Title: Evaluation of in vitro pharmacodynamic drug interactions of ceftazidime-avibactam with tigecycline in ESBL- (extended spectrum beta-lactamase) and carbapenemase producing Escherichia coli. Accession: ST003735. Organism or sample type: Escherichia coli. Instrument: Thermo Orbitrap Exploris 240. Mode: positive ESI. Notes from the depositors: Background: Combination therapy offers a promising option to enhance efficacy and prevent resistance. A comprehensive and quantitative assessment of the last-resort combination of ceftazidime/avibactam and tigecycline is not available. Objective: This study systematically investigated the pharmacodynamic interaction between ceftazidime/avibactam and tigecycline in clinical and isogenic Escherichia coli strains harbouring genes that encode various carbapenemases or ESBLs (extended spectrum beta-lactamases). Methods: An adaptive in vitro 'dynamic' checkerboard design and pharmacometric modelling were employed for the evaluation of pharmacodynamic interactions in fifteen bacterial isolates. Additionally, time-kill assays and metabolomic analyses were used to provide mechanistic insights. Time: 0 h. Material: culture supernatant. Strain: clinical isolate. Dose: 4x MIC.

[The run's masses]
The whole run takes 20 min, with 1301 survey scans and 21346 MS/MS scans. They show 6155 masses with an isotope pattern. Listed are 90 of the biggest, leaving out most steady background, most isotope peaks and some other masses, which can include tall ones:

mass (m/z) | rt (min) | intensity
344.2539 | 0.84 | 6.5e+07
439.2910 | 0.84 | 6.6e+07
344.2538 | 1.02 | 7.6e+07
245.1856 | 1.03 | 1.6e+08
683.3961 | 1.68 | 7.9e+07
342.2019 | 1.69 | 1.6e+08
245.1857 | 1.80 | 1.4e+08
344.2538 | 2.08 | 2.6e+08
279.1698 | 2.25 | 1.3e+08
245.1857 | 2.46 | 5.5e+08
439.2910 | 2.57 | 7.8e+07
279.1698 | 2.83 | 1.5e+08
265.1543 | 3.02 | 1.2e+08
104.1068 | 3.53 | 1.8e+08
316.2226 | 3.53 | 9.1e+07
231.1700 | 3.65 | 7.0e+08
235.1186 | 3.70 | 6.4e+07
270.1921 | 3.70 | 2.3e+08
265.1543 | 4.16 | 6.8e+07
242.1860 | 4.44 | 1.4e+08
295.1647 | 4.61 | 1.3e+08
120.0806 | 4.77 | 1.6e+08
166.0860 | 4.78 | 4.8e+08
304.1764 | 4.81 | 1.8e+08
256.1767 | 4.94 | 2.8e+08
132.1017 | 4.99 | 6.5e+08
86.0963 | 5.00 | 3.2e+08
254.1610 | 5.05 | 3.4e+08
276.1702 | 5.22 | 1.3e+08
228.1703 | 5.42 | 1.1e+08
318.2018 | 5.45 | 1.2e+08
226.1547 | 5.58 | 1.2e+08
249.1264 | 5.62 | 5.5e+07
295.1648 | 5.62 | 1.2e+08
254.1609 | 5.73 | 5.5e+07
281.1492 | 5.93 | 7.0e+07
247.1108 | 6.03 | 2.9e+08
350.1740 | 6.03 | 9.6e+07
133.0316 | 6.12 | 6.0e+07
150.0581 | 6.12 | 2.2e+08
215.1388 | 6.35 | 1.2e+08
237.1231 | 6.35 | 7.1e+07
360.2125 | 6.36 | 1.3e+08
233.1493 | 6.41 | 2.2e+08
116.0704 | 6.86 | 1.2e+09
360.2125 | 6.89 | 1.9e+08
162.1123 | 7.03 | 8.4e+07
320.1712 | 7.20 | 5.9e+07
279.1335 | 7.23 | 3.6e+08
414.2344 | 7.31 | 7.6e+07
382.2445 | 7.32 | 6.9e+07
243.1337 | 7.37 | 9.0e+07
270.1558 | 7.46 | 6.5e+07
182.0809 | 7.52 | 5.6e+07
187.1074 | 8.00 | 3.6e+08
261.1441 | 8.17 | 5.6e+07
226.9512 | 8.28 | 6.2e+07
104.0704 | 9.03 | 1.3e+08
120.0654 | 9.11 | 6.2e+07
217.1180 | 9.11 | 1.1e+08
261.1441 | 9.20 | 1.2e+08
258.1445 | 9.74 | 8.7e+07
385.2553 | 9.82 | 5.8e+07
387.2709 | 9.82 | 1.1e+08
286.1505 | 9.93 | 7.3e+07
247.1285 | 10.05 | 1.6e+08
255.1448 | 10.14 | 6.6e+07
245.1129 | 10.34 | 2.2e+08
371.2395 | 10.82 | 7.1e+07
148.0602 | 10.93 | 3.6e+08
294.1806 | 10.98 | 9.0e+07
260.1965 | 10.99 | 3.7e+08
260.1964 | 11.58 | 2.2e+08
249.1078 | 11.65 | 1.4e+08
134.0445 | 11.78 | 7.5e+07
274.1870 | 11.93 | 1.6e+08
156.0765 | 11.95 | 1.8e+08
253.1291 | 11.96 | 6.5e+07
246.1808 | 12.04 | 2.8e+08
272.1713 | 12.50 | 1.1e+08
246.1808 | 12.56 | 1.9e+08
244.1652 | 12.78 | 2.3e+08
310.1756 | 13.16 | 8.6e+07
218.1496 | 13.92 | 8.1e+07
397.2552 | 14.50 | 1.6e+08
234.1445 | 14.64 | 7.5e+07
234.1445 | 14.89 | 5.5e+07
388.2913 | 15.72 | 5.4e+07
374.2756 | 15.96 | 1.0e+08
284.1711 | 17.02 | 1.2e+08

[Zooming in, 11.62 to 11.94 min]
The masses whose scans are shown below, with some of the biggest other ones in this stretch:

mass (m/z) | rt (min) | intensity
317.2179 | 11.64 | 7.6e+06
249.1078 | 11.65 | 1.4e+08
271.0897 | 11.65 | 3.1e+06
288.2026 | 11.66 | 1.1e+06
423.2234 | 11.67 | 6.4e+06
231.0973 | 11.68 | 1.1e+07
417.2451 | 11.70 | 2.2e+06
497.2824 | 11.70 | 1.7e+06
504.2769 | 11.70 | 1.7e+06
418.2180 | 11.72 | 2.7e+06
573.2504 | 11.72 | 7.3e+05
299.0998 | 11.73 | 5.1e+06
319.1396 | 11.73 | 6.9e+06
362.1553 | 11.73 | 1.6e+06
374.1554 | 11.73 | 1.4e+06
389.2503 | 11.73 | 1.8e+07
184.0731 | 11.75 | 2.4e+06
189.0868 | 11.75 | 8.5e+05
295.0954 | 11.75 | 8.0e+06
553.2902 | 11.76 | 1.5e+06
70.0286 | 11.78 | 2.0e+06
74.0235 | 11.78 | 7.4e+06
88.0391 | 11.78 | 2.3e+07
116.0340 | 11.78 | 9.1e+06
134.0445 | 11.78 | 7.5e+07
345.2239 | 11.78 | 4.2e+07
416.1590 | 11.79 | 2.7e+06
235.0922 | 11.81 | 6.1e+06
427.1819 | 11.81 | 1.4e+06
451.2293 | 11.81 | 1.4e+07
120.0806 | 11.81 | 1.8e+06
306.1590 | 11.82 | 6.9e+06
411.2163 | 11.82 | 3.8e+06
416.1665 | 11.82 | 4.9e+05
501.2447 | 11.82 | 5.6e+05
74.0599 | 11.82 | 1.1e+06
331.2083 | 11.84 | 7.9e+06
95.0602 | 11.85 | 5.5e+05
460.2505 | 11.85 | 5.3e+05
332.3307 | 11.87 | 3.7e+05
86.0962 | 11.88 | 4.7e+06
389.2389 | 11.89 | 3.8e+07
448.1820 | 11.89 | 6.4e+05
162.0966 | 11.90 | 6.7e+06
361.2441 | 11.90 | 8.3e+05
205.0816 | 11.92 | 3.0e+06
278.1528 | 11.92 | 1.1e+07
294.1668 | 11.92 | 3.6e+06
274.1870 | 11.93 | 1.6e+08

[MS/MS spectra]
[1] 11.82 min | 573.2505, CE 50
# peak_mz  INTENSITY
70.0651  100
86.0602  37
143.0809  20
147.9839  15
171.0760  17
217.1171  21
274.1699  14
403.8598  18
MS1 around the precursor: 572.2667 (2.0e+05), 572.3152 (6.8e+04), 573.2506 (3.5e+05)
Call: Ion C23H37N6O11+, likely [M+H]+ of C23H36N6O11; structure open. Confidence 0.94.
Fragment ions:
  m/z 70.0651 C4H8N+
  m/z 86.0602 C4H8NO+
  m/z 143.0809 C6H11N2O2+
  m/z 171.0760 C7H11N2O3+

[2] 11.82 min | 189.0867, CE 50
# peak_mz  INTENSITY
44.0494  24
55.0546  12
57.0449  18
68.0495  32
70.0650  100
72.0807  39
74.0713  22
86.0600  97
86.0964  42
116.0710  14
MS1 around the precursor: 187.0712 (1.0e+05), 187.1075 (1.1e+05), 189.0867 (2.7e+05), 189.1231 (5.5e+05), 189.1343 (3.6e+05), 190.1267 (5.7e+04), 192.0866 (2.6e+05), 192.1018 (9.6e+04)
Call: Composition C7H13N2O4+; not identified further. Possibly formed in the source. Confidence 1.00.
Fragment ions:
  m/z 44.0494 C2H6N+ (loss of C5H7NO4)
  m/z 55.0546 C4H7+ (loss of C3H6N2O4)
  m/z 57.0449 C2H5N2+ (loss of C5H8O4)
  m/z 68.0495 C4H6N+ (loss of C3H7NO4)
  m/z 70.0650 C4H8N+ (loss of C3H5NO4)
  m/z 72.0807 C4H10N+ (loss of C3H3NO4)
  m/z 86.0600 C4H8NO+ (loss of C3H5NO3)
  m/z 86.0964 C5H12N+ (loss of C2HNO4)
  m/z 116.0710 C5H10NO2+ (loss of C2H3NO2)

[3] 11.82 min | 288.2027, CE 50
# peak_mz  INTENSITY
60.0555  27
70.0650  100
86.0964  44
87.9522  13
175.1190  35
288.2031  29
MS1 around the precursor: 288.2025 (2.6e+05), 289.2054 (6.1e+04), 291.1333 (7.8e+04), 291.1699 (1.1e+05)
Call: Ion C12H26N5O3+, likely [M+H]+ of C12H25N5O3; structure open. Confidence 0.99.
Fragment ions:
  m/z 70.0650 C4H8N+
  m/z 86.0964 C5H12N+
  m/z 175.1190 C6H15N4O2+ (loss of C6H11NO)
  m/z 288.2031 precursor

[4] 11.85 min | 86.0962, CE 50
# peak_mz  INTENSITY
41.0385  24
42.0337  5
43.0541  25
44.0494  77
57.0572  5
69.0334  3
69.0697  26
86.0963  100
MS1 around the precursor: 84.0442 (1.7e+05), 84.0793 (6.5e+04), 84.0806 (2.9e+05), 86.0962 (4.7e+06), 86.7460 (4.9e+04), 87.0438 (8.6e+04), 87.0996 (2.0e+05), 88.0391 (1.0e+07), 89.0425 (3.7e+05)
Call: Composition C5H12N+; not identified further. Possibly formed in the source. Confidence 1.00.
Fragment ions:
  m/z 41.0385 C3H5+ (loss of C2H7N)
  m/z 42.0337 C2H4N+ (loss of C3H8)
  m/z 43.0541 C3H7+ (loss of C2H5N)
  m/z 44.0494 C2H6N+ (loss of C3H6)
  m/z 69.0697 C5H9+ (loss of NH3)
  m/z 86.0963 precursor

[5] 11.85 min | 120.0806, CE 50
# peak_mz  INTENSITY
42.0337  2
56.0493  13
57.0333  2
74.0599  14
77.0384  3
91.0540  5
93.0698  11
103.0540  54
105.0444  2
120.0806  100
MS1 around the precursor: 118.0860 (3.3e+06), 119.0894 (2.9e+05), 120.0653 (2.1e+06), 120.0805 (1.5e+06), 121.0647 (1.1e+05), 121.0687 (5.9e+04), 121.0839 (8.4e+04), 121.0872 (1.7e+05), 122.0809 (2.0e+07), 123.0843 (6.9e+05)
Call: Composition C8H10N+; not identified further. Possibly formed in the source. Confidence 1.00.
Fragment ions:
  m/z 42.0337 C2H4N+ (loss of C6H6)
  m/z 56.0493 C3H6N+ (loss of C5H4)
  m/z 77.0384 C6H5+ (loss of C2H5N)
  m/z 91.0540 C7H7+ (loss of CH3N)
  m/z 93.0698 C7H9+ (loss of HCN)
  m/z 103.0540 C8H7+ (loss of NH3)
  m/z 120.0806 precursor

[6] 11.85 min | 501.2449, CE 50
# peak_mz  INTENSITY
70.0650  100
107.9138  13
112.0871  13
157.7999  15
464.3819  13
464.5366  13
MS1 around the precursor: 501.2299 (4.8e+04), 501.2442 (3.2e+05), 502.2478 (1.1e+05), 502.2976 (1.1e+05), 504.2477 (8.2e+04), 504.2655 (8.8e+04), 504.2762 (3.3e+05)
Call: Ion C24H33N6O6+, likely [M+H]+ of C24H32N6O6; structure open. This scan alone may not settle the call. Confidence 0.92.
Candidates for C24H32N6O6 [M+H]+, with the chance of each:
  Arg-Tyr-Tyr, NC(N)=NCCCC(N)C(=O)NC(Cc1ccc(O)cc1)C(=O)NC(Cc1ccc(O)cc1)C(=O)O (0.44)
  not listed (0.56)
Fragment ions:
  m/z 70.0650 C4H8N+
  m/z 112.0871 C5H10N3+

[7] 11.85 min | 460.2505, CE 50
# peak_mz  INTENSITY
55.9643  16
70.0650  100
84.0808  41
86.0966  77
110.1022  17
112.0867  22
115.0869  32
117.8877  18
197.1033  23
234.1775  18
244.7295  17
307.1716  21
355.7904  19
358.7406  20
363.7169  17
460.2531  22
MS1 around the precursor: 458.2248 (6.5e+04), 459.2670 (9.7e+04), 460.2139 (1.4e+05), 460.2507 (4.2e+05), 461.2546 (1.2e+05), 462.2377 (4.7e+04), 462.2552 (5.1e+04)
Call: Ion C18H34N7O7+, likely [M+H]+ of C18H33N7O7; structure open. Confidence 0.71.
Fragment ions:
  m/z 70.0650 C4H8N+
  m/z 84.0808 C5H10N+
  m/z 86.0966 C5H12N+
  m/z 112.0867 C5H10N3+
  m/z 115.0869 C5H11N2O+
  m/z 197.1033 C8H13N4O2+
  m/z 307.1716 C10H23N6O5+ (loss of C8H11NO2)
  m/z 460.2531 precursor

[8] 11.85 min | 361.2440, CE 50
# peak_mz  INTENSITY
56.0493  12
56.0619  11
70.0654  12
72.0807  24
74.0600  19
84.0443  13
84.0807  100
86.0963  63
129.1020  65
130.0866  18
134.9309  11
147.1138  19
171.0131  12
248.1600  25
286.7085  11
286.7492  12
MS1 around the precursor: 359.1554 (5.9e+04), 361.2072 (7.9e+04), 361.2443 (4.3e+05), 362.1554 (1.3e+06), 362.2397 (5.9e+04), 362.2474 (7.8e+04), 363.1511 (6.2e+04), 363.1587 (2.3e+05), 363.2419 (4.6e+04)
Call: Ion C16H33N4O5+, likely [M+H]+ of C16H32N4O5; structure open. Confidence 0.97.
Candidates for C16H32N4O5 [M+H]+, with the chance of each:
  isoleucylthreonyllysine, CCC(C)C(N)C(=O)NC(C(=O)NC(CCCCN)C(=O)O)C(C)O (0.47)
  leucylthreonyllysine, CC(C)CC(N)C(=O)NC(C(=O)NC(CCCCN)C(=O)O)C(C)O (0.05)
  not listed (0.48)
Fragment ions:
  m/z 56.0493 C3H6N+
  m/z 70.0654 C4H8N+
  m/z 72.0807 C4H10N+
  m/z 74.0600 C3H8NO+
  m/z 84.0443 C4H6NO+
  m/z 84.0807 C5H10N+
  m/z 86.0963 C5H12N+
  m/z 129.1020 C6H13N2O+
  m/z 130.0866 C6H12NO2+
  m/z 248.1600 C10H22N3O4+ (loss of C6H11NO)

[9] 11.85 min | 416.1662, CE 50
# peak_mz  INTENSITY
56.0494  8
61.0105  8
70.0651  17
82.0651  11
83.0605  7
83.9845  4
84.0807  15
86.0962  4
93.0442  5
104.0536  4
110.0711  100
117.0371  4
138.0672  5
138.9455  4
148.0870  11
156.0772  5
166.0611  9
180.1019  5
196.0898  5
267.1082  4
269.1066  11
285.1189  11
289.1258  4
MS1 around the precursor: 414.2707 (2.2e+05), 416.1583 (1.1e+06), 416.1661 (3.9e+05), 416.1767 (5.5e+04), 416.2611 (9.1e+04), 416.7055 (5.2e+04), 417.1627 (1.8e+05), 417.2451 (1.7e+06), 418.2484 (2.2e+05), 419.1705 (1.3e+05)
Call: Fragments with one fitting formula: 148.0870 C8H10N3+, 110.0711 C5H8N3+, 84.0807 C5H10N+, 83.0605 C4H7N2+, 82.0651 C5H8N+, 70.0651 C4H8N+, 56.0494 C3H6N+. Possible markers: 110.0711 (histidine immonium), 84.0807 (lysine or pipecolate immonium), 70.0651 (proline immonium). Ranked ion formulas (unconfirmed): C18H30N3O4S2+ 0.10. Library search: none. The spectrum may be mixed.

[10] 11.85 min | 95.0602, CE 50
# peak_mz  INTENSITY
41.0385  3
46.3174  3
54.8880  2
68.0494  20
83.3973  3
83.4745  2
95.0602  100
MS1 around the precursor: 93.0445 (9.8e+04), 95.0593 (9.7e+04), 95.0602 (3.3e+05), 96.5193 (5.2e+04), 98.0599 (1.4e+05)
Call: Ion C5H7N2+, likely [M+H]+ of C5H6N2; structure open. This scan alone may not settle the call. Confidence 0.79.
Candidates for C5H6N2 [M+H]+, with the chance of each:
  1-Vinylimidazole, C=Cn1ccnc1 (0.19)
  3-Pyridinamine, Nc1cccnc1 (0.04)
  not listed (0.77)
Fragment ions:
  m/z 41.0385 C3H5+ (loss of C2H2N2)
  m/z 68.0494 C4H6N+ (loss of HCN)
  m/z 95.0602 precursor

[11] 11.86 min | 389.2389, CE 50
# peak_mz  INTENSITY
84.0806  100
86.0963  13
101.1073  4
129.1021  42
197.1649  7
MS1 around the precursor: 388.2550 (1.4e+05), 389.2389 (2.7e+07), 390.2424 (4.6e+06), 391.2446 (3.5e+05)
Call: Tentatively Lys-Ile-Glu, CCC(C)C(NC(=O)C(N)CCCCN)C(=O)NC(CCC(=O)O)C(=O)O or a related isomer (C17H32N4O6, [M+H]+). Confidence 0.51.
Candidates for C17H32N4O6 [M+H]+, with the chance of each:
  Lys-Ile-Glu, CCC(C)C(NC(=O)C(N)CCCCN)C(=O)NC(CCC(=O)O)C(=O)O (0.30)
  Lys-Leu-Glu, CC(C)CC(NC(=O)C(N)CCCCN)C(=O)NC(CCC(=O)O)C(=O)O (0.11)
  not listed (0.59)
Fragment ions:
  m/z 84.0806 C5H10N+
  m/z 86.0963 C5H12N+
  m/z 129.1021 C6H13N2O+
  m/z 197.1649 C11H21N2O+ (loss of C6H12N2O5)

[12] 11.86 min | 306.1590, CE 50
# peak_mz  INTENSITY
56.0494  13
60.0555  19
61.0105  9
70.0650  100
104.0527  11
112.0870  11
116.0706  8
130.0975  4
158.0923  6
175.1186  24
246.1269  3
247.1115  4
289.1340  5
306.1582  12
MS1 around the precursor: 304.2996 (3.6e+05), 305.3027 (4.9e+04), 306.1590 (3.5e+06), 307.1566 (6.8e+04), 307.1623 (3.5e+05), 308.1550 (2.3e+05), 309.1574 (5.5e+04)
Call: Tentatively methionylarginine, CSCCC(N)C(=O)NC(CCCNC(=N)N)C(=O)O or a related isomer (C11H23N5O3S, [M+H]+). Confidence 0.51. Class: Carboxylic acids and derivatives.
Candidates for C11H23N5O3S [M+H]+, with the chance of each:
  methionylarginine, CSCCC(N)C(=O)NC(CCCNC(=N)N)C(=O)O (0.20)
  Arginylmethionine, CSCCC(NC(=O)C(N)CCCNC(=N)N)C(=O)O (0.10)
  not listed (0.70)
Fragment ions:
  m/z 56.0494 C3H6N+
  m/z 61.0105 C2H5S+
  m/z 70.0650 C4H8N+
  m/z 104.0527 C4H10NS+
  m/z 112.0870 C5H10N3+ (loss of C6H14N2O3S)
  m/z 116.0706 C5H10NO2+ (loss of C6H14N4OS)
  m/z 158.0923 C6H12N3O2+ (loss of C5H12N2OS)
  m/z 175.1186 C6H15N4O2+ (loss of C5H9NOS)
  m/z 306.1582 precursor

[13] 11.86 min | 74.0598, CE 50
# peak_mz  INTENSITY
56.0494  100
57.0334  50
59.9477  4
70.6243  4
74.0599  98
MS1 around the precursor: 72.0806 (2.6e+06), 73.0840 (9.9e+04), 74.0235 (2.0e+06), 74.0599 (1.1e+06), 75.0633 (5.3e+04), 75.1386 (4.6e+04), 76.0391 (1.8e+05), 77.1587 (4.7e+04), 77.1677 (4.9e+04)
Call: Composition C3H8NO+; not identified further. Possibly formed in the source. Confidence 0.99. The spectrum may be mixed.
Fragment ions:
  m/z 56.0494 C3H6N+ (loss of H2O)
  m/z 57.0334 C3H5O+ (loss of NH3)
  m/z 74.0599 precursor

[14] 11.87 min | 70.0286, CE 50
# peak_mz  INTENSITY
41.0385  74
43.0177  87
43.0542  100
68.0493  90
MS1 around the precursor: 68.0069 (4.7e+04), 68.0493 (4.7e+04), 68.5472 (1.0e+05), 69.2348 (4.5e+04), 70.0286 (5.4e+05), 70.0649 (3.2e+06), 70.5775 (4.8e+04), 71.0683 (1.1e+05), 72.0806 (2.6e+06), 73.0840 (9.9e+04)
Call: Composition C3H4NO+; not identified further. The spectrum may be mixed.

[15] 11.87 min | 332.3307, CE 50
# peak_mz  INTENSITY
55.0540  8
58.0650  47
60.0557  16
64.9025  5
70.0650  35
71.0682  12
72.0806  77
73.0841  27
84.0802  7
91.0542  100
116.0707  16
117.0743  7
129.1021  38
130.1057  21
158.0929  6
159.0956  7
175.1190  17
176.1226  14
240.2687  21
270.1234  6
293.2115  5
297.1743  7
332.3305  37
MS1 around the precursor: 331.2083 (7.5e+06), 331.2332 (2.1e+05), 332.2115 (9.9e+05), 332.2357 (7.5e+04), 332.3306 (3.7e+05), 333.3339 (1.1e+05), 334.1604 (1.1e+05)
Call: Likely Benzyl-dimethyl-tetradecylammonium, CCCCCCCCCCCCCC[N+](C)(C)Cc1ccccc1 or a close isomer (C23H42N, [M]+). Confidence 0.75. The spectrum may be mixed.
Fragment ions:
  m/z 55.0540 C4H7+
  m/z 58.0650 C3H8N+
  m/z 70.0650 C4H8N+
  m/z 72.0806 C4H10N+
  m/z 84.0802 C5H10N+
  m/z 91.0542 C7H7+
  m/z 240.2687 C16H34N+ (loss of C7H8)
  m/z 332.3305 precursor

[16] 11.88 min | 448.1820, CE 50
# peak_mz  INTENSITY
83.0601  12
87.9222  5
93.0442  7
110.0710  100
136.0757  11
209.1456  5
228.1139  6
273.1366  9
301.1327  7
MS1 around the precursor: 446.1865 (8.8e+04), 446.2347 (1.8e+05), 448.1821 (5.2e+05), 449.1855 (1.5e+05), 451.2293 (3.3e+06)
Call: Tentatively NC(Cc1cnc[nH]1)C(=O)NC(Cc1ccc(O)cc1)C(=O)NC(CCC(=O)O)C(=O)O or a related isomer (C20H25N5O7, [M+H]+). Confidence 0.68.
Fragment ions:
  m/z 83.0601 C4H7N2+
  m/z 93.0442 C5H5N2+
  m/z 110.0710 C5H8N3+
  m/z 136.0757 C8H10NO+

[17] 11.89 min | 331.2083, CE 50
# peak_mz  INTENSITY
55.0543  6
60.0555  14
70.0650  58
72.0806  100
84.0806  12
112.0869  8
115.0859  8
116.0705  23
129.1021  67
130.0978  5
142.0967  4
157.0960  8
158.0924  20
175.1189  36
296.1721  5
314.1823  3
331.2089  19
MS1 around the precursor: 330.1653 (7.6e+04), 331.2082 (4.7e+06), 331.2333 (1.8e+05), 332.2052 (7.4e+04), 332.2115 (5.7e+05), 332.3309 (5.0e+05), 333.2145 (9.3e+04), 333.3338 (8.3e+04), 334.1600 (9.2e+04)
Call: Tentatively glycylvalylarginine, CC(C)C(NC(=O)CN)C(=O)NC(CCCN=C(N)N)C(=O)O or a related isomer (C13H26N6O4, [M+H]+). Confidence 0.52.
Fragment ions:
  m/z 55.0543 C4H7+
  m/z 70.0650 C4H8N+
  m/z 72.0806 C4H10N+
  m/z 84.0806 C5H10N+
  m/z 112.0869 C5H10N3+
  m/z 115.0859 C5H11N2O+
  m/z 116.0705 C5H10NO2+
  m/z 129.1021 C6H13N2O+
  m/z 130.0978 C5H12N3O+
  m/z 158.0924 C6H12N3O2+ (loss of C7H15N3O2)
  m/z 175.1189 C6H15N4O2+ (loss of C7H12N2O2)
  m/z 296.1721 C13H22N5O3+ (loss of H2O + NH3)
  m/z 331.2089 precursor

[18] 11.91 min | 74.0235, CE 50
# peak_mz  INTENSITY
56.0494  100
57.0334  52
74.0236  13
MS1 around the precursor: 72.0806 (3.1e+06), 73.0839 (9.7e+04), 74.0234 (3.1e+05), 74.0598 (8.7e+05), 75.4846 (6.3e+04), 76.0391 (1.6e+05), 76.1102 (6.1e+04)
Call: Tentative composition C2H4NO2+. Possibly formed in the source. Much of the strong signal is not assigned to this ion. The spectrum may be mixed.

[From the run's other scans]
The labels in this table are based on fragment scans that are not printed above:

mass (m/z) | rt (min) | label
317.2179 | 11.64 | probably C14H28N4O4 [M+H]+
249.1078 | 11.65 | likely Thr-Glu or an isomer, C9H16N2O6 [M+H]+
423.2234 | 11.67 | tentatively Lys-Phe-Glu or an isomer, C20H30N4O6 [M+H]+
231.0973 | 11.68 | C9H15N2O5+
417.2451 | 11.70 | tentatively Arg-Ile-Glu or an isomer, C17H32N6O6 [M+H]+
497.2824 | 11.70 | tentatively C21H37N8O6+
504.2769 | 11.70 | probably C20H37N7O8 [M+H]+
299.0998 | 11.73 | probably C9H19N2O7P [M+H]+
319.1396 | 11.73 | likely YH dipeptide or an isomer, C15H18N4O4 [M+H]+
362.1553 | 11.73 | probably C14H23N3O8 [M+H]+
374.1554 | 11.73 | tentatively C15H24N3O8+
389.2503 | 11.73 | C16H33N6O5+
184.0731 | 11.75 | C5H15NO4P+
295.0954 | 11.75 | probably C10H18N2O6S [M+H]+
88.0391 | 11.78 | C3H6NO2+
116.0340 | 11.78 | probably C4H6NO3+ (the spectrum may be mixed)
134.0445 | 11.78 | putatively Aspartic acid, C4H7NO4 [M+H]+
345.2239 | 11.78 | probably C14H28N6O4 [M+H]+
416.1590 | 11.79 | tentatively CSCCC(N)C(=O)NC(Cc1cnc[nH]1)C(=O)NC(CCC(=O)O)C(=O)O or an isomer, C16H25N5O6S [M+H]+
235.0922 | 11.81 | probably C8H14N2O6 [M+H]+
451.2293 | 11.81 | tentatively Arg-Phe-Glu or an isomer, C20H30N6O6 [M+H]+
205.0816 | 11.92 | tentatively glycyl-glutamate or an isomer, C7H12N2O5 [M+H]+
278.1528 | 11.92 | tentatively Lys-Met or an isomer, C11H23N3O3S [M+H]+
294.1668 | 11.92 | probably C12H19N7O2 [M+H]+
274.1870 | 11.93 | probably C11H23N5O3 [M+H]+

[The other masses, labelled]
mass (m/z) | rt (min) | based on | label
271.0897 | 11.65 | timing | probably [M+Na]+ of the molecule that gives 249.1078 (likely Thr-Glu or an isomer)
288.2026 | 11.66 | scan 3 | probably C12H25N5O3 [M+H]+
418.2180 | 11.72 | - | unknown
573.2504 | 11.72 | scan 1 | probably C23H36N6O11 [M+H]+
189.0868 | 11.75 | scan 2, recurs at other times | C7H13N2O4+ (perhaps background, or a peak's tail)
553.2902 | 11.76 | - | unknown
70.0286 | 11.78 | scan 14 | probably C3H4NO+ (the spectrum may be mixed)
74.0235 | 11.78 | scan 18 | tentatively C2H4NO2+ (the spectrum may be mixed)
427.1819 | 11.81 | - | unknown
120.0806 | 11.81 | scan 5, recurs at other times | C8H10N+ (perhaps background, or a peak's tail)
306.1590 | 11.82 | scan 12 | tentatively methionylarginine or an isomer, C11H23N5O3S [M+H]+
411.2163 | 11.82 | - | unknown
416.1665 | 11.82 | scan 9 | unknown
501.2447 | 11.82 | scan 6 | probably C24H32N6O6 [M+H]+
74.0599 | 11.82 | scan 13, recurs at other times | C3H8NO+ (the spectrum may be mixed) (perhaps background, or a peak's tail)
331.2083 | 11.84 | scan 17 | tentatively glycylvalylarginine or an isomer, C13H26N6O4 [M+H]+
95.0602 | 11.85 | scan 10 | probably C5H6N2 [M+H]+
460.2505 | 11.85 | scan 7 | probably C18H33N7O7 [M+H]+
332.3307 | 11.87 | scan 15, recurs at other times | likely Benzyl-dimethyl-tetradecylammonium or an isomer, C23H42N [M]+ (the spectrum may be mixed), usually a lab contaminant (perhaps background, or a peak's tail)
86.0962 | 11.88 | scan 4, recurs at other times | C5H12N+ (perhaps background, or a peak's tail)
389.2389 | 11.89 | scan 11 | tentatively Lys-Ile-Glu or an isomer, C17H32N4O6 [M+H]+
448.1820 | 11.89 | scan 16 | tentatively NC(Cc1cnc[nH]1)C(=O)NC(Cc1ccc(O)cc1)C(=O)NC(CCC(=O)O)C(=O)O or an isomer, C20H25N5O7 [M+H]+
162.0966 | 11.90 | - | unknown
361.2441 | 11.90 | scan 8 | probably C16H32N4O5 [M+H]+

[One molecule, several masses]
- At 11.65 min, 2 masses probably come from one molecule, likely Thr-Glu or an isomer (C9H16N2O6): 249.1078 [M+H]+ and 271.0897 [M+Na]+.